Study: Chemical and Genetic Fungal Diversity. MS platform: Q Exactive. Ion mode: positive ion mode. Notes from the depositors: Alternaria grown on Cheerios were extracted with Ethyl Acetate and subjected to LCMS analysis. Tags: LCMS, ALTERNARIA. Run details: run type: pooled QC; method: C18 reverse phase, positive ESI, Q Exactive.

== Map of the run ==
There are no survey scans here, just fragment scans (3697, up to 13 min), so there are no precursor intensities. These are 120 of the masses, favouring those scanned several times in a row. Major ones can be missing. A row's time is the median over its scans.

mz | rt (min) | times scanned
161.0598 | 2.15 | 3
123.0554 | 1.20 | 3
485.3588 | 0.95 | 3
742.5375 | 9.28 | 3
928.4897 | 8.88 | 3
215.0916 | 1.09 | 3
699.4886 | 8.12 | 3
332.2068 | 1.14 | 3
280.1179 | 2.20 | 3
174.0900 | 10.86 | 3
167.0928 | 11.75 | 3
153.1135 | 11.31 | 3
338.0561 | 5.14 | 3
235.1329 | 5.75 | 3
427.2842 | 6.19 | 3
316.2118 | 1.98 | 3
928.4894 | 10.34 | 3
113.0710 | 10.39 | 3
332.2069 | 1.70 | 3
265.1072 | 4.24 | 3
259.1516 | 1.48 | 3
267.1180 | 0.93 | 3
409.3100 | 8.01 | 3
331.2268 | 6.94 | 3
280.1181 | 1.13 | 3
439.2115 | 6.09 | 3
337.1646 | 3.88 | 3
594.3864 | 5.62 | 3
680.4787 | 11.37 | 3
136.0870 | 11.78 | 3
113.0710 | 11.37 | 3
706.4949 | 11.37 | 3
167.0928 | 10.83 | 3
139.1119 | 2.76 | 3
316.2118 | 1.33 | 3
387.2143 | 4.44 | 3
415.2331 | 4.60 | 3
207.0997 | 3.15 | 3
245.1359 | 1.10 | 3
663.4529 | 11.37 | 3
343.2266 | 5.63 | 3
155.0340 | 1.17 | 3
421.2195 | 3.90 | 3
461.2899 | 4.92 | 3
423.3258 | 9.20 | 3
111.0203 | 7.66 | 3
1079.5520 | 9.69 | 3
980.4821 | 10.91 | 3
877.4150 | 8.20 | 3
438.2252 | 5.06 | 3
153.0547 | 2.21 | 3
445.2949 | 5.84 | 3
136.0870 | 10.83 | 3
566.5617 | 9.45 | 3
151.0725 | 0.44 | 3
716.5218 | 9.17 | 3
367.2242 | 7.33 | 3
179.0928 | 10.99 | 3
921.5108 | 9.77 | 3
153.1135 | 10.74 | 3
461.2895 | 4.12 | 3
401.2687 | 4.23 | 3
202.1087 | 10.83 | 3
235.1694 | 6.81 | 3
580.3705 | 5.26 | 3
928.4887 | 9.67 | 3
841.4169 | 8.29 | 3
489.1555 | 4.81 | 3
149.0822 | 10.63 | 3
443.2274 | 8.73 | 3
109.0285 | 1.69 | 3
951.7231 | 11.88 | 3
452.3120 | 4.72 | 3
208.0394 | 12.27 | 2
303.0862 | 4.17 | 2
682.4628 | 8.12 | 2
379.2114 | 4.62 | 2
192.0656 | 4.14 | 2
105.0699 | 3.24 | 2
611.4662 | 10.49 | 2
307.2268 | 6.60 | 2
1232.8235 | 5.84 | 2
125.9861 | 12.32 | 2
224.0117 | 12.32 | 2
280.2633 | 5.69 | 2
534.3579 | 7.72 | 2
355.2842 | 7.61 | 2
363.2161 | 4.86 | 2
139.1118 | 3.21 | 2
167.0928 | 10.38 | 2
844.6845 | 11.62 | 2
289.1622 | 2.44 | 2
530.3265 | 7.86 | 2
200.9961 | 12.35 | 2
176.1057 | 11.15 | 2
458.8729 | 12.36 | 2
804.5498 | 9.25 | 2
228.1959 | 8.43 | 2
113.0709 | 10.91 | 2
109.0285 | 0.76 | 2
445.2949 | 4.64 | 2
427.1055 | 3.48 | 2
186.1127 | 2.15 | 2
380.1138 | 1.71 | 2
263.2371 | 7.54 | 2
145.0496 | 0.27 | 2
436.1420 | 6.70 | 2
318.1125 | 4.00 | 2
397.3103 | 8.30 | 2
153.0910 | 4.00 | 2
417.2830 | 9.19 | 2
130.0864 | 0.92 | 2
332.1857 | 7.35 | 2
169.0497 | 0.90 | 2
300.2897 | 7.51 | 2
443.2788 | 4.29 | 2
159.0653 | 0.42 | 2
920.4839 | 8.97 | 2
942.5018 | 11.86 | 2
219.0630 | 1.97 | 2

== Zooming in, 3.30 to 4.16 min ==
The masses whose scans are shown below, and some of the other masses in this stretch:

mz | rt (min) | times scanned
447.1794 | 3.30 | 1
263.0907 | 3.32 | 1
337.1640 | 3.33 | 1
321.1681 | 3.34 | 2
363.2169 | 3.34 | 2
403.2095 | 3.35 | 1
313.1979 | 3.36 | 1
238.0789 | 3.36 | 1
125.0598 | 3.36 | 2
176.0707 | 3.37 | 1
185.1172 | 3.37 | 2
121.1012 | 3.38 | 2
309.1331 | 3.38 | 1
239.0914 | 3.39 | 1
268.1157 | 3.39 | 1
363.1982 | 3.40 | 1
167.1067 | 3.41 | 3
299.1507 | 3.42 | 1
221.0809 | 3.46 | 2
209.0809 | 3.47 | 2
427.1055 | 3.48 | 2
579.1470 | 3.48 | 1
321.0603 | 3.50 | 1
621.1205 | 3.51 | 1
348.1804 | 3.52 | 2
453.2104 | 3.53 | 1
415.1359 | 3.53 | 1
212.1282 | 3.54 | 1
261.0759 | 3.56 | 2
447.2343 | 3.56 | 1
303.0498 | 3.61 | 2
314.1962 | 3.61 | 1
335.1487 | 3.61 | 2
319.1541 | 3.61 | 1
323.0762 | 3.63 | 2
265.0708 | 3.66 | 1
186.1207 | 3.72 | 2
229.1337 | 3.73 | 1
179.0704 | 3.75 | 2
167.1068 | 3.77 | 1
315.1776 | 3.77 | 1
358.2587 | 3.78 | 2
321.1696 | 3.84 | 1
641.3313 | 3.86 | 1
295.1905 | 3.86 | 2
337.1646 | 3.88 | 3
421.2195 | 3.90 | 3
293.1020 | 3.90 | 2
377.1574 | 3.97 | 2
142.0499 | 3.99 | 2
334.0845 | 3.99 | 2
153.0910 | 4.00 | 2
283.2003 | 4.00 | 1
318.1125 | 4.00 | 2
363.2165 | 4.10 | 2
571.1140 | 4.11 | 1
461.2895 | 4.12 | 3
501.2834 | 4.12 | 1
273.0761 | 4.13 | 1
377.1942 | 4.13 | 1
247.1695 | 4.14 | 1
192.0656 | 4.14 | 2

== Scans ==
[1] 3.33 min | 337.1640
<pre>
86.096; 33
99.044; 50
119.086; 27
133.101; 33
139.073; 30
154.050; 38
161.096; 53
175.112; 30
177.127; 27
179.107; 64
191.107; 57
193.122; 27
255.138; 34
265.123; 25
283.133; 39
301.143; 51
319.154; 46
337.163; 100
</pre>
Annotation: Losses from the precursor: H2O to 319.154, 2 H2O to 301.143, 3 H2O to 283.133, C6H10O4 to 191.107. Small ions: 133.101 C10H13+, 119.086 C9H11+, 99.044 C5H7O2+, 86.096 C5H12N+. No confident formula. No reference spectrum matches.

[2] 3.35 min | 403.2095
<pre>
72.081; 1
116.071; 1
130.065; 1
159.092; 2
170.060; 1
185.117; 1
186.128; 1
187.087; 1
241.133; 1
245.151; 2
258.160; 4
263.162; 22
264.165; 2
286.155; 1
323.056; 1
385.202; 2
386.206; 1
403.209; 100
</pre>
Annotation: C21H32NaO6+; most likely C21H32O6 as [M+Na]+. No structure assigned. Estimated probability 0.83.
Peaks:
245.151: C14H22NaO2+
258.160: C15H23NaO2+•
263.162: C14H24NaO3+
403.209: C21H32NaO6+ (precursor)

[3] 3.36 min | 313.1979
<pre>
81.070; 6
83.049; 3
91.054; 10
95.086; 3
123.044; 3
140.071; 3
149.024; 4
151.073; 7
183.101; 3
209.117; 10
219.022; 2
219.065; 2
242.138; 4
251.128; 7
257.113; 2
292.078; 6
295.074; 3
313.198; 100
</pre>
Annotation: Small ions: 95.086 C7H11+, 91.054 C7H7+, 83.049 C5H7O+, 81.070 C6H9+. No confident formula. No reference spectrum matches.

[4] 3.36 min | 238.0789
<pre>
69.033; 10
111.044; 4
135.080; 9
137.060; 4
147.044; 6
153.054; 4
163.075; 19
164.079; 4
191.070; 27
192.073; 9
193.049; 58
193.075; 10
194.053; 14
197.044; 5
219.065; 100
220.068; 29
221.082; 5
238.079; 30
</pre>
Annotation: Tentatively Radicinin, CC=Cc1cc2c(c(=O)o1)C(=O)C(O)C(C)O2 (C12H12O5, [M+H]+). The selected precursor is its M+1 isotope peak. Estimated probability 0.59.

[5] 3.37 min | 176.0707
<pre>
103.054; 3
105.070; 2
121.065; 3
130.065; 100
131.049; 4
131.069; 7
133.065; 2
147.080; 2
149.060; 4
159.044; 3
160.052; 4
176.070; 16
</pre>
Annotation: [M+H]+ of C10H9NO2, probably Indole-3-acetic acid, O=C(O)Cc1c[nH]c2ccccc12. Estimated probability 0.74. Likely class: Indoles and derivatives.
Peaks:
130.065: C9H8N+ indolylmethyl (quinolinium)
131.049: C9H7O+ (loss of CH3NO)
176.070: C10H10NO2+ (precursor)
Candidates for C10H9NO2 [M+H]+, with the chance of each:
Indole-3-acetic acid, O=C(O)Cc1c[nH]c2ccccc12: 74%
not listed: 26%

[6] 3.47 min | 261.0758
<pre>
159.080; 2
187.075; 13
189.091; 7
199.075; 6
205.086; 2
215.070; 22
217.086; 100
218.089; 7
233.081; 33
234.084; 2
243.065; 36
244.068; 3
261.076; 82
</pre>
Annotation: The ion is C14H13O5+. Estimated probability 1.00.
Peaks:
187.075: C12H11O2+ (loss of C2H2O3)
189.091: C12H13O2+ (loss of C2O3)
199.075: C13H11O2+ (loss of CH2O3)
215.070: C13H11O3+ (loss of CH2O2)
217.086: C13H13O3+ (loss of CO2)
233.081: C13H13O4+ (loss of CO)
243.065: C14H11O4+ (loss of H2O)
261.076: C14H13O5+ (precursor)

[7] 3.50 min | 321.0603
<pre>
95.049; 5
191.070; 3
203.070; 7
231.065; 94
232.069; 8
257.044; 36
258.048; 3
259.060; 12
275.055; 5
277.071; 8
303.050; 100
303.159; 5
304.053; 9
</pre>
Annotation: C15H13O8+; most likely C15H12O8 as [M+H]+. No structure assigned. Estimated probability 0.99. Likely class: Benzene and substituted derivatives.
Peaks:
95.049: C6H7O+
203.070: C12H11O3+
231.065: C13H11O4+ (loss of C2H2O4)
257.044: C14H9O5+ (loss of CH2O2 + H2O)
259.060: C14H11O5+ (loss of CH2O3)
275.055: C14H11O6+ (loss of CH2O2)
277.071: C14H13O6+ (loss of CO2)
303.050: C15H11O7+ (loss of H2O)

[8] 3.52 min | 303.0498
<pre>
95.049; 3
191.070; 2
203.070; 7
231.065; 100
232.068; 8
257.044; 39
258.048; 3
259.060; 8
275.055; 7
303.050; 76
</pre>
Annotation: The ion is C15H11O7+. Estimated probability 1.00.
Peaks:
203.070: C12H11O3+ (loss of C3O4)
231.065: C13H11O4+ (loss of C2O3)
257.044: C14H9O5+ (loss of CH2O2)
259.060: C14H11O5+ (loss of CO2)
275.055: C14H11O6+ (loss of CO)
303.050: C15H11O7+ (precursor)

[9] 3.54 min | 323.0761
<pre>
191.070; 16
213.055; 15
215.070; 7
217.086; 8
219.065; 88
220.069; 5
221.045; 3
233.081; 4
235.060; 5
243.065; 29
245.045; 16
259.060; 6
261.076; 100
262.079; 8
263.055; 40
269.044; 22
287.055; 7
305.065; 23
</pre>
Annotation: The ion is C15H15O8+. Estimated probability 1.00.
Peaks:
191.070: C11H11O3+
213.055: C13H9O3+
215.070: C13H11O3+
217.086: C13H13O3+
219.065: C12H11O4+
235.060: C12H11O5+ (loss of C3H4O3)
243.065: C14H11O4+ (loss of CH4O4)
245.045: C13H9O5+ (loss of C2H6O3)
259.060: C14H11O5+ (loss of CH2O2 + H2O)
261.076: C14H13O5+ (loss of CH2O3)
263.055: C13H11O6+ (loss of C2H4O2)
269.044: C15H9O5+ (loss of 3 H2O)
287.055: C15H11O6+ (loss of 2 H2O)
305.065: C15H13O7+ (loss of H2O)

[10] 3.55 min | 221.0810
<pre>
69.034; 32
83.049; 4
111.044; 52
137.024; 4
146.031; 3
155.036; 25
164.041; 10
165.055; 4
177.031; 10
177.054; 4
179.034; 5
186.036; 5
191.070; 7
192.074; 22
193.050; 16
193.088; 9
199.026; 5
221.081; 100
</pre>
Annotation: The ion is C12H13O4+. Estimated probability 0.99.
Peaks:
69.034: C4H5O+
83.049: C5H7O+
111.044: C6H7O2+
137.024: C7H5O3+ (loss of C5H8O)
165.055: C9H9O3+ (loss of C3H4O)
177.054: C10H9O3+ (loss of C2H4O)
179.034: C9H7O4+ (loss of C3H6)
191.070: C11H11O3+ (loss of CH2O)
193.050: C10H9O4+ (loss of C2H4)
221.081: C12H13O4+ (precursor)

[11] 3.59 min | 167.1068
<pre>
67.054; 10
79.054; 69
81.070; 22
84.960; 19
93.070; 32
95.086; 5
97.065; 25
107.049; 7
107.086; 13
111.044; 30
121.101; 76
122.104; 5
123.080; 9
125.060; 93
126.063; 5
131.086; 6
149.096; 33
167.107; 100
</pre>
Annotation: The ion is C10H15O2+. Estimated probability 1.00.
Peaks:
67.054: C5H7+
79.054: C6H7+ (loss of C4H8O2)
81.070: C6H9+ (loss of C4H6O2)
93.070: C7H9+ (loss of C3H6O2)
95.086: C7H11+ (loss of C3H4O2)
97.065: C6H9O+ (loss of C4H6O)
107.049: C7H7O+ (loss of C3H8O)
107.086: C8H11+ (loss of C2H4O2)
111.044: C6H7O2+ (loss of C4H8)
121.101: C9H13+ (loss of CH2O2)
123.080: C8H11O+ (loss of C2H4O)
125.060: C7H9O2+ (loss of C3H6)
131.086: C10H11+ (loss of 2 H2O)
149.096: C10H13O+ (loss of H2O)
167.107: C10H15O2+ (precursor)

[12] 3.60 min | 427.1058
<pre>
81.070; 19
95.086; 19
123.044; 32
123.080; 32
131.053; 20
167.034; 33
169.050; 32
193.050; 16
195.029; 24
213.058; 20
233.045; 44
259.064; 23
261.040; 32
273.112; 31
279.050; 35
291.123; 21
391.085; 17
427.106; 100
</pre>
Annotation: The ion is C19H23O9S+. Estimated probability 0.99.
Peaks:
81.070: C6H9+
95.086: C7H11+
123.044: C7H7O2+
123.080: C8H11O+
131.053: C6H11OS+
167.034: C8H7O4+
169.050: C8H9O4+
193.050: C10H9O4+
195.029: C9H7O5+
213.058: C10H13O3S+
233.045: C12H9O5+
259.064: C11H15O5S+
261.040: C13H9O6+
273.112: C16H17O4+
279.050: C13H11O7+
291.123: C16H19O5+
391.085: C19H19O7S+ (loss of 2 H2O)
427.106: C19H23O9S+ (precursor)

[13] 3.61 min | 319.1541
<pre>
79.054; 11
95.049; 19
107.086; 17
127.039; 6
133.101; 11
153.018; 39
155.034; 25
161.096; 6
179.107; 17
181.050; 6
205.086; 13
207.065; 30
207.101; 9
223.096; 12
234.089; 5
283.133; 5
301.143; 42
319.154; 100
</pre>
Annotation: The ion is C18H23O5+. Estimated probability 1.00.
Peaks:
79.054: C6H7+
95.049: C6H7O+
107.086: C8H11+
127.039: C6H7O3+
133.101: C10H13+
153.018: C7H5O4+
155.034: C7H7O4+
161.096: C11H13O+
179.107: C11H15O2+
181.050: C9H9O4+
205.086: C12H13O3+
207.065: C11H11O4+
207.101: C12H15O3+
223.096: C12H15O4+ (loss of C6H8O)
234.089: C13H14O4+•
283.133: C18H19O3+ (loss of 2 H2O)
301.143: C18H21O4+ (loss of H2O)
319.154: C18H23O5+ (precursor)

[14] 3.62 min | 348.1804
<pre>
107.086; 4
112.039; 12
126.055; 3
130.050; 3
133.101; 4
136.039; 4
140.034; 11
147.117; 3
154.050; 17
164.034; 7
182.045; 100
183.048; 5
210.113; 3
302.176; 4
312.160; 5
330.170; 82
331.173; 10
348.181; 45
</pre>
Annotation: C19H26NO5+; most likely C19H25NO5 as [M+H]+. No structure assigned. Estimated probability 0.99.
Peaks:
112.039: C5H6NO2+
133.101: C10H13+
136.039: C7H6NO2+
140.034: C6H6NO3+
154.050: C7H8NO3+
164.034: C8H6NO3+
182.045: C8H8NO4+
302.176: C18H24NO3+ (loss of CH2O2)
312.160: C19H22NO3+ (loss of 2 H2O)
330.170: C19H24NO4+ (loss of H2O)
348.181: C19H26NO5+ (precursor)

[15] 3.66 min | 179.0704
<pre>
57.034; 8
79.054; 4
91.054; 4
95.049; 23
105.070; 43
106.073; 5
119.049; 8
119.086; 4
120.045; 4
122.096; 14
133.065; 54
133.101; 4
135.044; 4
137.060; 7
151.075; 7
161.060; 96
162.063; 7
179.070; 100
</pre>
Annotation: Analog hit: Sinapyl alcohol | COc1cc(C=CCO)cc(OC)c1O | [M+H-H2O]+ | delta -14.0157 | -CH2. Ion formula C10H11O3+. Treat the relationship as a lead only.
Peaks:
79.054: C6H7+
91.054: C7H7+ (loss of C3H4O3)
95.049: C6H7O+ (loss of C4H4O2)
105.070: C8H9+ (loss of C2H2O3)
119.049: C8H7O+ (loss of C2H4O2)
133.065: C9H9O+ (loss of CH2O2)
135.044: C8H7O2+ (loss of C2H4O)
137.060: C8H9O2+ (loss of C2H2O)
151.075: C9H11O2+ (loss of CO)
161.060: C10H9O2+ (loss of H2O)
179.070: C10H11O3+ (precursor)

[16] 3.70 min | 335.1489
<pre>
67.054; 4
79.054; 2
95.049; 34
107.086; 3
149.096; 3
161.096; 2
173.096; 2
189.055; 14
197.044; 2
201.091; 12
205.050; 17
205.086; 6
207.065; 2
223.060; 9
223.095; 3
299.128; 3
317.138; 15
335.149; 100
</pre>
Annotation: The ion is C18H23O6+. Estimated probability 0.99.
Peaks:
67.054: C5H7+
79.054: C6H7+
95.049: C6H7O+
107.086: C8H11+
149.096: C10H13O+
161.096: C11H13O+
173.096: C12H13O+
189.055: C11H9O3+
197.044: C9H9O5+
201.091: C13H13O2+
205.050: C11H9O4+
205.086: C12H13O3+
207.065: C11H11O4+
223.060: C11H11O5+
299.128: C18H19O4+ (loss of 2 H2O)
317.138: C18H21O5+ (loss of H2O)
335.149: C18H23O6+ (precursor)

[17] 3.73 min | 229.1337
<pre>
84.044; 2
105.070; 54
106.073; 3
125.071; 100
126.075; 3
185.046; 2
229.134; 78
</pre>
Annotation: C14H17N2O+; most likely C14H16N2O as [M+H]+. No structure assigned. Estimated probability 0.88.
Peaks:
105.070: C8H9+
125.071: C6H9N2O+
229.134: C14H17N2O+ (precursor)

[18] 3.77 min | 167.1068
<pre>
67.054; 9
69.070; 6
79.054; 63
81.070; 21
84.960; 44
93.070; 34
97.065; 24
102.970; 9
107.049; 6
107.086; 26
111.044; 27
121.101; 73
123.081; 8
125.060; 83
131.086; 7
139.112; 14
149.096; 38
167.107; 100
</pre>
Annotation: The ion is C10H15O2+. May be an in-source fragment. Estimated probability 1.00.
Peaks:
67.054: C5H7+
69.070: C5H9+ (loss of C5H6O2)
79.054: C6H7+ (loss of C4H8O2)
81.070: C6H9+ (loss of C4H6O2)
93.070: C7H9+ (loss of C3H6O2)
97.065: C6H9O+ (loss of C4H6O)
107.049: C7H7O+ (loss of C3H8O)
107.086: C8H11+ (loss of C2H4O2)
111.044: C6H7O2+ (loss of C4H8)
121.101: C9H13+ (loss of CH2O2)
123.081: C8H11O+ (loss of C2H4O)
125.060: C7H9O2+ (loss of C3H6)
131.086: C10H11+ (loss of 2 H2O)
139.112: C9H15O+ (loss of CO)
149.096: C10H13O+ (loss of H2O)
167.107: C10H15O2+ (precursor)

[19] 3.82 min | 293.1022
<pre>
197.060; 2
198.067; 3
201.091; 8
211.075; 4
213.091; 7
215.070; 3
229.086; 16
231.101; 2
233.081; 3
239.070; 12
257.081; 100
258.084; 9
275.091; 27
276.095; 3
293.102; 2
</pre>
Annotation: [M+H]+ of Altenuene (C15H16O6); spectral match. COc1cc(O)c2c(c1)C1=CC(O)C(O)CC1(C)OC2=O. Belongs to Organoheterocyclic compounds > Benzopyrans.
Peaks:
197.060: C13H9O2+
201.091: C13H13O2+ (loss of C2H4O4)
211.075: C14H11O2+
213.091: C14H13O2+ (loss of CH4O4)
215.070: C13H11O3+ (loss of C2H6O3)
229.086: C14H13O3+ (loss of CH2O2 + H2O)
231.101: C14H15O3+ (loss of CH2O3)
239.070: C15H11O3+ (loss of 3 H2O)
257.081: C15H13O4+ (loss of 2 H2O)
275.091: C15H15O5+ (loss of H2O)
293.102: C15H17O6+ (precursor)

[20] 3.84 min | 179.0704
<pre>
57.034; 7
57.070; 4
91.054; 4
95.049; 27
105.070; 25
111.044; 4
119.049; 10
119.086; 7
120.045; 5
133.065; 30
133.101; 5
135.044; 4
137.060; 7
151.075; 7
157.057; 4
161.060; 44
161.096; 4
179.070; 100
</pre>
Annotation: C10H11O3+; most likely C10H10O3 as [M+H]+. No structure assigned. Estimated probability 0.85.
Peaks:
57.034: C3H5O+
91.054: C7H7+ (loss of C3H4O3)
95.049: C6H7O+ (loss of C4H4O2)
105.070: C8H9+ (loss of C2H2O3)
111.044: C6H7O2+ (loss of C4H4O)
119.049: C8H7O+ (loss of C2H4O2)
133.065: C9H9O+ (loss of CH2O2)
135.044: C8H7O2+ (loss of C2H4O)
137.060: C8H9O2+ (loss of C2H2O)
151.075: C9H11O2+ (loss of CO)
161.060: C10H9O2+ (loss of H2O)
179.070: C10H11O3+ (precursor)

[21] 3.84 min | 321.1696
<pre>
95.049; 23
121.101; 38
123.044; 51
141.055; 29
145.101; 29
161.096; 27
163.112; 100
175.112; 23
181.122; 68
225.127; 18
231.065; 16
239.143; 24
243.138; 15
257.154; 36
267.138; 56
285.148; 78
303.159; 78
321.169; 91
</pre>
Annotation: The ion is C18H25O5+. Estimated probability 1.00.
Peaks:
95.049: C6H7O+
121.101: C9H13+
123.044: C7H7O2+
141.055: C7H9O3+
145.101: C11H13+
161.096: C11H13O+
163.112: C11H15O+
175.112: C12H15O+
181.122: C11H17O2+
225.127: C16H17O+
239.143: C17H19O+
243.138: C16H19O2+ (loss of C2H6O3)
257.154: C17H21O2+ (loss of CH2O2 + H2O)
267.138: C18H19O2+ (loss of 3 H2O)
285.148: C18H21O3+ (loss of 2 H2O)
303.159: C18H23O4+ (loss of H2O)
321.169: C18H25O5+ (precursor)

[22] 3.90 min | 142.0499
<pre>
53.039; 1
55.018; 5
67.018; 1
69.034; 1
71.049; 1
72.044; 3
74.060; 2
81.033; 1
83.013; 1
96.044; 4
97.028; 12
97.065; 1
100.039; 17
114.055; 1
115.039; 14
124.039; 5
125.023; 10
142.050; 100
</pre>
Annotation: The ion is C6H8NO3+. Estimated probability 1.00.
Peaks:
53.039: C4H5+ (loss of C2H3NO3)
55.018: C3H3O+ (loss of C3H5NO2)
67.018: C4H3O+ (loss of C2H5NO2)
71.049: C4H7O+ (loss of C2HNO2)
72.044: C3H6NO+ (loss of C3H2O2)
81.033: C5H5O+ (loss of CH3NO2)
83.013: C4H3O2+ (loss of C2H5NO)
96.044: C5H6NO+ (loss of CH2O2)
97.028: C5H5O2+ (loss of CH3NO)
100.039: C4H6NO2+ (loss of C2H2O)
114.055: C5H8NO2+ (loss of CO)
115.039: C5H7O3+ (loss of HCN)
124.039: C6H6NO2+ (loss of H2O)
125.023: C6H5O3+ (loss of NH3)
142.050: C6H8NO3+ (precursor)

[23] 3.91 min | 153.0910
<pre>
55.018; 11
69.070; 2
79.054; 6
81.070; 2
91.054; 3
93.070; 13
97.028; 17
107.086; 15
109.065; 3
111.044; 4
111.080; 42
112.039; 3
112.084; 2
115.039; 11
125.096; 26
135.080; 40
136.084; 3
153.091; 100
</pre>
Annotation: The ion is C9H13O2+. Estimated probability 1.00.
Peaks:
55.018: C3H3O+ (loss of C6H10O)
69.070: C5H9+ (loss of C4H4O2)
79.054: C6H7+ (loss of C3H6O2)
81.070: C6H9+ (loss of C3H4O2)
91.054: C7H7+ (loss of C2H6O2)
93.070: C7H9+ (loss of C2H4O2)
97.028: C5H5O2+ (loss of C4H8)
107.086: C8H11+ (loss of CH2O2)
109.065: C7H9O+ (loss of C2H4O)
111.044: C6H7O2+ (loss of C3H6)
111.080: C7H11O+ (loss of C2H2O)
125.096: C8H13O+ (loss of CO)
135.080: C9H11O+ (loss of H2O)
153.091: C9H13O2+ (precursor)

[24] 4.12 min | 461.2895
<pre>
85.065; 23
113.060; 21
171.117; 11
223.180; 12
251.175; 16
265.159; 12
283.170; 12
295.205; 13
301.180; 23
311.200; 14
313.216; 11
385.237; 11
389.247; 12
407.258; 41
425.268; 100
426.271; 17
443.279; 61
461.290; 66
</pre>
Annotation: C27H41O6+; most likely C27H40O6 as [M+H]+. No structure assigned. Estimated probability 0.88.
Peaks:
85.065: C5H9O+
113.060: C6H9O2+
171.117: C13H15+
283.170: C19H23O2+
295.205: C21H27O+
301.180: C19H25O3+
311.200: C21H27O2+
313.216: C21H29O2+
385.237: C24H33O4+ (loss of C3H8O2)
389.247: C27H33O2+
407.258: C27H35O3+ (loss of 3 H2O)
425.268: C27H37O4+ (loss of 2 H2O)
443.279: C27H39O5+ (loss of H2O)
461.290: C27H41O6+ (precursor)

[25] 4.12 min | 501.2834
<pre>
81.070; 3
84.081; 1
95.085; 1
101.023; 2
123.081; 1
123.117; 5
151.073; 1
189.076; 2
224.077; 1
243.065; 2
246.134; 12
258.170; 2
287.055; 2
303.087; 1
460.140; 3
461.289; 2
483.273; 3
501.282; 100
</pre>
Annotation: Losses from the precursor: H2O to 483.273. Small ions: 123.117 C9H15+, 123.081 C8H11O+, 101.023 C4H5O3+, 95.085 C7H11+, 84.081 C5H10N+, 81.070 C6H9+. No confident formula. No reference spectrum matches.

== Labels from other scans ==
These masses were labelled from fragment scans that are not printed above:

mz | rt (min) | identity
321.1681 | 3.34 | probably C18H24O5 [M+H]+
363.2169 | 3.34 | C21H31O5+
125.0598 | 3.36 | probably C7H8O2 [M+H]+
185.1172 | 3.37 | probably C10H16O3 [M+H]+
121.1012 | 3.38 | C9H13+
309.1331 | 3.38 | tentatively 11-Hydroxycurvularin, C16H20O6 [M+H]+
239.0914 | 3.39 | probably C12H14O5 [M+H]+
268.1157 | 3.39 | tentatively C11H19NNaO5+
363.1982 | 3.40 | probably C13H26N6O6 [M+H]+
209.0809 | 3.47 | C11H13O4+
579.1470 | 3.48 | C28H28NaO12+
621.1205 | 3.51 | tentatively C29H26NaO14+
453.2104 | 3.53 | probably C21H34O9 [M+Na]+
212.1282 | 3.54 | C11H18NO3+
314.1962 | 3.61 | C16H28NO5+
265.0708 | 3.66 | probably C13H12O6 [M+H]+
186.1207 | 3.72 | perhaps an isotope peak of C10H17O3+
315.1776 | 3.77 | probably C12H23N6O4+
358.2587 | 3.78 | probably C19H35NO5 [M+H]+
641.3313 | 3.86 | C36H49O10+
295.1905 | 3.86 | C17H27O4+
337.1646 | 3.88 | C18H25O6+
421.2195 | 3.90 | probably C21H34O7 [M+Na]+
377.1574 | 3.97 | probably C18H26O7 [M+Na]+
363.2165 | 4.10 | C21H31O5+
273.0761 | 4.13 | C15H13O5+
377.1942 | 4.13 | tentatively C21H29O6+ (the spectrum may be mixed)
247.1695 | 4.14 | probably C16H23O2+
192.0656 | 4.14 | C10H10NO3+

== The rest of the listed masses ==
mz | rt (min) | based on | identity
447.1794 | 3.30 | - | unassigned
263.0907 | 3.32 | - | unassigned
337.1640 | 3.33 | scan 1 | unassigned
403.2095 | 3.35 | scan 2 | probably C21H32O6 [M+Na]+
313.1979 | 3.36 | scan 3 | unassigned
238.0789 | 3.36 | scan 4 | perhaps an isotope peak of C12H13O5+
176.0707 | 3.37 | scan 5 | likely Indole-3-acetic acid, C10H9NO2 [M+H]+
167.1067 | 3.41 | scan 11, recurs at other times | C10H15O2+ (perhaps background, or a peak's tail)
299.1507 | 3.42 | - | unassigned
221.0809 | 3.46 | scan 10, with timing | probably [M+H-H2O]+ of the molecule that gives 239.0914 (C12H14O5)
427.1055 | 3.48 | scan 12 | C19H23O9S+
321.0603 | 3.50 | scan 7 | probably C15H12O8 [M+H]+
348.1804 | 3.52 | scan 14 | probably C19H25NO5 [M+H]+
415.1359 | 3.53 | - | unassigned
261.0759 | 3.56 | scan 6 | C14H13O5+
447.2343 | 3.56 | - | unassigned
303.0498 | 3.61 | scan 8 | C15H11O7+
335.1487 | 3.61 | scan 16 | C18H23O6+
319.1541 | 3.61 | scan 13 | C18H23O5+
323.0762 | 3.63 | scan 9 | C15H15O8+
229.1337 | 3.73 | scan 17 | probably C14H16N2O [M+H]+
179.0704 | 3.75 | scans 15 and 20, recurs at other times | probably C10H10O3 [M+H]+ (perhaps background, or a peak's tail)
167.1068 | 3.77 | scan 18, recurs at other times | C10H15O2+ (perhaps background, or a peak's tail)
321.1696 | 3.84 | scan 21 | C18H25O5+
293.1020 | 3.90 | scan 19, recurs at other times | putatively Altenuene, C15H16O6 [M+H]+ (perhaps background, or a peak's tail)
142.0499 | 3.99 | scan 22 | C6H8NO3+
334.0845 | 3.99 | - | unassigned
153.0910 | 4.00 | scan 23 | C9H13O2+
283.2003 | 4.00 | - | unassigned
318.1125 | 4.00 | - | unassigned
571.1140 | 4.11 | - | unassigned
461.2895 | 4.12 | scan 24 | probably C27H40O6 [M+H]+
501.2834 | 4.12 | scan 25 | unassigned

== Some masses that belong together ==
- At 3.39 min, 2 masses probably come from one molecule, C12H14O5: 239.0914 [M+H]+ and 221.0809 [M+H-H2O]+.